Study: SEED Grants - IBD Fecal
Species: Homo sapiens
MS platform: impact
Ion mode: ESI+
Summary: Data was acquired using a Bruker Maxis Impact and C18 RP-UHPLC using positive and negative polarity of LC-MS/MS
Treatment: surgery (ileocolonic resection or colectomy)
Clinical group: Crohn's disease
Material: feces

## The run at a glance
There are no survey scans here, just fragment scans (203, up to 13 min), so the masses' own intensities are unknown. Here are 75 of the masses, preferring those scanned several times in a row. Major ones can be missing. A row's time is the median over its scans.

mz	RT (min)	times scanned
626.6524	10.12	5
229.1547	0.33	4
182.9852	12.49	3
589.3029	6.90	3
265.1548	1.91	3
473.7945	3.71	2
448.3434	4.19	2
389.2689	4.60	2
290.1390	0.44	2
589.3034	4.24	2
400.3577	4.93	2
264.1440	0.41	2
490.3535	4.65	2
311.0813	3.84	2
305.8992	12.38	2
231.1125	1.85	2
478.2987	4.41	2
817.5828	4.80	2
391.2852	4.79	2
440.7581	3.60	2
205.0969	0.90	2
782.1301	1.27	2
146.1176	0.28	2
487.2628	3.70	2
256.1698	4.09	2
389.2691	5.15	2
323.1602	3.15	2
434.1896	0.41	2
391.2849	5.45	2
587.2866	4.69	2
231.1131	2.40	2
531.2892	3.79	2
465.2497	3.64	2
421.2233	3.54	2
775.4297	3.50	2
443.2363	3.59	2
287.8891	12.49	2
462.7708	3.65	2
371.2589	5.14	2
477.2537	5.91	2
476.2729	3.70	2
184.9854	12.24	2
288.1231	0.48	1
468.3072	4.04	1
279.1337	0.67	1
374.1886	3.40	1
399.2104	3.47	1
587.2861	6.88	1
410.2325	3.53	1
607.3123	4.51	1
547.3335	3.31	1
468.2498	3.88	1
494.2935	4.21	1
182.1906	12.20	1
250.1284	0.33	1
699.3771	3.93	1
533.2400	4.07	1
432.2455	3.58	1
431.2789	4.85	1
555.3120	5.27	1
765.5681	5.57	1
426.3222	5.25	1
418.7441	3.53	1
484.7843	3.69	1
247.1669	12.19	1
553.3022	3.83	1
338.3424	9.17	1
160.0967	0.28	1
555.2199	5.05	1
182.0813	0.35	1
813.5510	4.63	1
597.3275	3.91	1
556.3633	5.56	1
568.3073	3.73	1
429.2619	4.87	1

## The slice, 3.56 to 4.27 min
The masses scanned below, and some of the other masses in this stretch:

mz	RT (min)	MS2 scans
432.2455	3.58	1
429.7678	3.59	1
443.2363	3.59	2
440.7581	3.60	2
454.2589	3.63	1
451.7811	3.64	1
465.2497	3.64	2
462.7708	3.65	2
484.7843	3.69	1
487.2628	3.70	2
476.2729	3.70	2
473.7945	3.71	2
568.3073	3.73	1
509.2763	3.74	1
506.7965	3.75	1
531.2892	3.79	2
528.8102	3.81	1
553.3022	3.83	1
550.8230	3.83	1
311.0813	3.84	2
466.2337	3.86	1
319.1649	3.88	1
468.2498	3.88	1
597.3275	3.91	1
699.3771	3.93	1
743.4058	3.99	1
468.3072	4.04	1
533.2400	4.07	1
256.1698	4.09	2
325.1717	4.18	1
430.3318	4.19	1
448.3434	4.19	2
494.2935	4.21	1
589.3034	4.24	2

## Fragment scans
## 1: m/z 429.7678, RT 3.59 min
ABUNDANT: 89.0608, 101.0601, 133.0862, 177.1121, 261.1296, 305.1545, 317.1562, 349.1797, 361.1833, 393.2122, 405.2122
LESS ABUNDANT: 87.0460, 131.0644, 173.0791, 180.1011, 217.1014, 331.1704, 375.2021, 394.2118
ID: By mass alone: 101.0601 C5H9O2+, 89.0608 C4H9O2+. Often a marker: 89.0608 (polyethylene glycol unit); isomers are possible.

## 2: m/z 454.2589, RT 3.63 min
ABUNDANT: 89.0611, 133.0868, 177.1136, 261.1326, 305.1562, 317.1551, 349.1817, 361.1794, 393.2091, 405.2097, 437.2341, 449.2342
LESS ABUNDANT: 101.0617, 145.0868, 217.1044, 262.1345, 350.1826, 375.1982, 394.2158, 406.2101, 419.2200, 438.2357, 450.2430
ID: Mass differences fit NH3 to 437.2341. By mass alone: 145.0868 C7H13O3+, 133.0868 C6H13O3+. Often a marker: 133.0868 (polyethylene glycol unit); isomers are possible.

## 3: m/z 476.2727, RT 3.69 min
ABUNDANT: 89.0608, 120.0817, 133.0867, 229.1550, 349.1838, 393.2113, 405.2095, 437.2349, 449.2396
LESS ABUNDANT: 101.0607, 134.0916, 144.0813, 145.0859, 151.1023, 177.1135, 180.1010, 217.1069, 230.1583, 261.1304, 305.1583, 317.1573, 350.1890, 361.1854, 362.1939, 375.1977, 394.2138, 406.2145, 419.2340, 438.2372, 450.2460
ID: By mass alone: 144.0813 C10H10N+, 133.0867 C6H13O3+, 120.0817 C8H10N+, 101.0607 C5H9O2+. Often a marker: 133.0867 (polyethylene glycol unit), 120.0817 (phenylalanine immonium); isomers are possible.

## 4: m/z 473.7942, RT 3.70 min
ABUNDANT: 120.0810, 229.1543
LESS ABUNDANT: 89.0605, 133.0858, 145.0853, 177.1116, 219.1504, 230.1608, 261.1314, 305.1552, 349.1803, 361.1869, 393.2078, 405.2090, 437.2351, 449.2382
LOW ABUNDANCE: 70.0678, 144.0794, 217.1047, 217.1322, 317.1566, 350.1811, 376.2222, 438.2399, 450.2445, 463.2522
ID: By mass alone: 120.0810 C8H10N+, 89.0605 C4H9O2+. Often a marker: 120.0810 (phenylalanine immonium), 89.0605 (polyethylene glycol unit); isomers are possible.

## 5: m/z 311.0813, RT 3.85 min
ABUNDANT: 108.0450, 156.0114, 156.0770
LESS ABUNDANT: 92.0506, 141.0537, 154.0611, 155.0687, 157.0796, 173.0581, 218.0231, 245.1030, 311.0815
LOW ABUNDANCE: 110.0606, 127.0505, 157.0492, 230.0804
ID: [M+H]+ of C12H14N4O4S, probably Sulfadimethoxine, COc1cc(NS(=O)(=O)c2ccc(N)cc2)nc(OC)n1. Likely class: Benzene and substituted derivatives.
Chance of each structure for C12H14N4O4S [M+H]+:
Sulfadimethoxine, COc1cc(NS(=O)(=O)c2ccc(N)cc2)nc(OC)n1 0.79
sulphamoprine, COc1cc(OC)nc(NS(=O)(=O)c2ccc(N)cc2)n1 0.09
Sulfadoxine, COc1ncnc(NS(=O)(=O)c2ccc(N)cc2)c1OC 0.05
none of these 0.07
Peak assignments:
108.0450 C6H6NO+
154.0611 C6H8N3O2+ loss of C6H7NO2S
156.0114 C6H6NO2S+ loss of C6H9N3O2
156.0770 C6H10N3O2+ loss of C6H5NO2S
218.0231 C6H8N3O4S+ loss of C6H7N
245.1030 C12H13N4O2+ loss of H2O2S
311.0815 C12H15N4O4S+ precursor

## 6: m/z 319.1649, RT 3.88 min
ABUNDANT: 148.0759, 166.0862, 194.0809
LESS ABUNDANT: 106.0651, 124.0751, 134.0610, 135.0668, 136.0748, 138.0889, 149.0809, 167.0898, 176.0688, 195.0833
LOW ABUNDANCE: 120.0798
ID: Ion C17H23N2O4+, likely [M+H]+ of C17H22N2O4; structure open.
Peak assignments:
106.0651 C7H8N+
124.0751 C7H10NO+ loss of C10H13NO3
134.0610 C8H8NO+ loss of C9H15NO3
148.0759 C9H10NO+ loss of C8H13NO3
166.0862 C9H12NO2+ loss of C8H11NO2
194.0809 C10H12NO3+ loss of C7H11NO

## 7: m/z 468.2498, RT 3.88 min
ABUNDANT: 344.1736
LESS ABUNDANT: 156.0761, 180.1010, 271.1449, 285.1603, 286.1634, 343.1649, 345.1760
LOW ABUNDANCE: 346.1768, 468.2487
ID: The ion is C26H34N3O5+. May be an in-source fragment.
Peak assignments:
156.0761 C6H10N3O2+
180.1010 C10H14NO2+
271.1449 C16H19N2O2+ loss of C10H15NO3
285.1603 C17H21N2O2+ loss of C9H13NO3
343.1649 C19H23N2O4+ loss of C7H11NO
344.1736 C19H24N2O4+•
468.2487 C26H34N3O5+ precursor

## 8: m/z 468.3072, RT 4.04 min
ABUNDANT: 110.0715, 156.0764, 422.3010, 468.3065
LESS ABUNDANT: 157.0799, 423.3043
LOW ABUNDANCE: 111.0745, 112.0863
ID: The ion is C24H42N3O6+.
Chance of each structure for C24H41N3O6 [M+H]+:
O=C(O)CCCCCCCCCCCCCCCC(O)C(=O)NC(Cc1cnc[nH]1)C(=O)O (in silico) 0.10
CCCCCCCCC1OOC(CCCCCCCC(=O)NC(Cc2cnc[nH]2)C(=O)O)O1 (in silico) 0.05
none of these 0.85
Peak assignments:
110.0715 C5H8N3+
112.0863 C5H10N3+
156.0764 C6H10N3O2+
422.3010 C23H40N3O4+ loss of CH2O2
468.3065 C24H42N3O6+ precursor

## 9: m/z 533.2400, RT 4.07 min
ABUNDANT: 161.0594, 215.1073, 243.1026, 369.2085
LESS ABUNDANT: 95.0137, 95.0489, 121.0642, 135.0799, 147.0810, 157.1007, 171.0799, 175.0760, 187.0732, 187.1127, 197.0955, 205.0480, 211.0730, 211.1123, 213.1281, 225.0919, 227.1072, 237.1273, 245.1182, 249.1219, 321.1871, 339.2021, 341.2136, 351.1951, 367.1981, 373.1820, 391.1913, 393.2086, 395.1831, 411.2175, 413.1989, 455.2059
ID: Tentatively Nomilinic acid, CC(=O)OC(CC(=O)O)C1(C)C(C(C)(C)O)CC(=O)C2(C)C1CCC1(C)C(c3ccoc3)OC(=O)C3OC312 or a related isomer (C28H36O10, [M+H]+).
Chance of each structure for C28H36O10 [M+H]+:
Nomilinic acid, CC(=O)OC(CC(=O)O)C1(C)C(C(C)(C)O)CC(=O)C2(C)C1CCC1(C)C(c3ccoc3)OC(=O)C3OC312 0.29
CC(=O)OC(C)(C)C1C(=O)CC2(C)C(CCC3(C)C(c4ccoc4)OC(=O)C4OC432)C1(C)C(O)CC(=O)O 0.06
CC(=O)OC1CC2C(C)(C)OC(=O)CC(O)C2(C)C2C(O)CC3(C)C(c4ccoc4)OC(=O)C4OC43C12C 0.05
none of these 0.60
Peak assignments:
95.0137 C5H3O2+
95.0489 C6H7O+
121.0642 C8H9O+
135.0799 C9H11O+
147.0810 C10H11O+
157.1007 C12H13+
161.0594 C10H9O2+
171.0799 C12H11O+
175.0760 C11H11O2+
187.1127 C13H15O+
197.0955 C14H13O+
211.1123 C15H15O+
213.1281 C15H17O+
215.1073 C14H15O2+
225.0919 C15H13O2+
227.1072 C15H15O2+
237.1273 C17H17O+
243.1026 C15H15O3+
245.1182 C15H17O3+
321.1871 C22H25O2+
351.1951 C23H27O3+ loss of C5H10O7
367.1981 C16H31O9+ loss of C12H6O
369.2085 C23H29O4+ loss of C5H8O6
373.1820 C25H25O3+
391.1913 C25H27O4+
393.2086 C25H29O4+ loss of C3H8O6
411.2175 C25H31O5+ loss of C3H6O5
455.2059 C26H31O7+ loss of C2H6O3

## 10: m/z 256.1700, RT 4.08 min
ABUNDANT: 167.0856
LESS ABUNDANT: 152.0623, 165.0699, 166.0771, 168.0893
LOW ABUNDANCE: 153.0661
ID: The ion is C17H22NO+. Likely class: Benzene and substituted derivatives.
Peak assignments:
152.0623 C12H8+•
166.0771 C13H10+•
167.0856 C13H11+ loss of C4H11NO

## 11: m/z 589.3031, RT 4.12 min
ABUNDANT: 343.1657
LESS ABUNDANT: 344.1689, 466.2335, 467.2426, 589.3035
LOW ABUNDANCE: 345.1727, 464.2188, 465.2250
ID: [M+H]+ of C33H40N4O6; best candidate, uncertain: C=CC1=C(C)C(CC2=NC(=Cc3[nH]c(CC4NC(=O)C(C)=C4CC)c(C)c3CCC(=O)O)C(CCC(=O)O)=C2C)NC1=O. Likely class: Tetrapyrroles and derivatives.
Chance of each structure for C33H40N4O6 [M+H]+:
C=CC1=C(C)C(CC2=NC(=Cc3[nH]c(CC4NC(=O)C(C)=C4CC)c(C)c3CCC(=O)O)C(CCC(=O)O)=C2C)NC1=O 0.55
none of these 0.45
Peak assignments:
343.1657 C19H23N2O4+
464.2188 C26H30N3O5+ loss of C7H11NO
465.2250 C28H33O6+ loss of C5H8N4
466.2335 C26H32N3O5+ loss of C7H9NO
589.3035 C33H41N4O6+ precursor

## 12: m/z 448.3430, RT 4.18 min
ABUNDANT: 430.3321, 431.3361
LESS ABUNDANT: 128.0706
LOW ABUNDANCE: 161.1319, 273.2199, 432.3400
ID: The ion is C27H46NO4+. Likely class: Steroids and steroid derivatives.
Peak assignments:
128.0706 C6H10NO2+
430.3321 C27H44NO3+ loss of H2O

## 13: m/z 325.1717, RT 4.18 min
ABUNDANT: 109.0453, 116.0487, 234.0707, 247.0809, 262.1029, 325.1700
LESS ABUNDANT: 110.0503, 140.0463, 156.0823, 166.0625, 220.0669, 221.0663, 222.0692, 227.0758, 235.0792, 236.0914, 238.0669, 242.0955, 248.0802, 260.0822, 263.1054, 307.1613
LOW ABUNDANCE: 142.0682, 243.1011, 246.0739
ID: [M+H]+, C20H21FN2O, CN(C)CCCC1(c2ccc(F)cc2)OCc2cc(C#N)ccc21, Citalopram [level 2] Isomers are not excluded. Class: Benzene and substituted derivatives.
Peak assignments:
109.0453 C7H6F+ fluorobenzyl
116.0487 C8H6N+
156.0823 C8H11FNO+ loss of C12H11N
235.0792 C16H10FN+•
238.0669 C15H9FNO+ loss of C5H13N
247.0809 C17H10FN+•
262.1029 C18H13FN+
307.1613 C20H20FN2+ loss of H2O
325.1700 C20H22FN2O+ precursor

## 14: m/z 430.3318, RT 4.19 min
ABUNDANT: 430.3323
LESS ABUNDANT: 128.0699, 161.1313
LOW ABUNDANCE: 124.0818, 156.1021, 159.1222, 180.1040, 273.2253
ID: The ion is C27H44NO3+.
Peak assignments:
128.0699 C6H10NO2+
156.1021 C8H14NO2+
430.3323 C27H44NO3+ precursor

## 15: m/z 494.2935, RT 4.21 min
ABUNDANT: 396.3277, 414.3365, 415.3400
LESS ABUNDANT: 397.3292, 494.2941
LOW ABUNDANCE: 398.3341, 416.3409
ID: Ion C27H44NO5S+, likely [M+H]+ of C27H43NO5S; structure open.
Peak assignments:
396.3277 C27H42NO+ loss of H2O4S
414.3365 C27H44NO2+ loss of SO3
494.2941 C27H44NO5S+ precursor

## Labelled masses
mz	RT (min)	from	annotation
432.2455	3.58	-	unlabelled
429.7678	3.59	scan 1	unlabelled
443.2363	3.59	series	probably a PEG-type polymer or detergent, in a series with steps of C2H4O
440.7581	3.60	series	probably a PEG-type polymer or detergent, in a series with steps of C2H4O
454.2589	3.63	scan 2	unlabelled
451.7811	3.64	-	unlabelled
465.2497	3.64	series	probably a PEG-type polymer or detergent, in a series with steps of C2H4O
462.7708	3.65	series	probably a PEG-type polymer or detergent, in a series with steps of C2H4O
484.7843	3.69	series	probably a PEG-type polymer or detergent, in a series with steps of C2H4O
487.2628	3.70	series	probably a PEG-type polymer or detergent, in a series with steps of C2H4O
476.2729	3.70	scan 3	unlabelled
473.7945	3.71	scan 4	unlabelled
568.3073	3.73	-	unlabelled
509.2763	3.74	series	probably a PEG-type polymer or detergent, in a series with steps of C2H4O
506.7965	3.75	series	probably a PEG-type polymer or detergent, in a series with steps of C2H4O
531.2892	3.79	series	probably a PEG-type polymer or detergent, in a series with steps of C2H4O
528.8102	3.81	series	probably a PEG-type polymer or detergent, in a series with steps of C2H4O
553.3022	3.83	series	probably a PEG-type polymer or detergent, in a series with steps of C2H4O
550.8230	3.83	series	probably a PEG-type polymer or detergent, in a series with steps of C2H4O
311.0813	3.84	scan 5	likely Sulfadimethoxine, C12H14N4O4S [M+H]+, often an added standard
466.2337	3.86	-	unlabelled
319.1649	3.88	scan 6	probably C17H22N2O4 [M+H]+
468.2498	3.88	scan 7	probably C26H34N3O5+
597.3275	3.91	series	probably a PEG-type polymer or detergent, in a series with steps of C2H4O
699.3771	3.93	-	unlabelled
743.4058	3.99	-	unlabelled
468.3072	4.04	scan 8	C24H42N3O6+
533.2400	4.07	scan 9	tentatively Nomilinic acid or an isomer, C28H36O10 [M+H]+
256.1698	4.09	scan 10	C17H22NO+
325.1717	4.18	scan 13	putatively Citalopram, C20H21FN2O [M+H]+
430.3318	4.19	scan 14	C27H44NO3+
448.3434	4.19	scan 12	C27H46NO4+
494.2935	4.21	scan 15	probably C27H43NO5S [M+H]+
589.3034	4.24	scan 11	tentatively C=CC1=C(C)C(CC2=NC(=Cc3[nH]c(CC4NC(=O)C(C)=C4CC)c(C)c3CCC(=O)O)C(CCC(=O)O)=C2C)NC1=O, C33H40N4O6 [M+H]+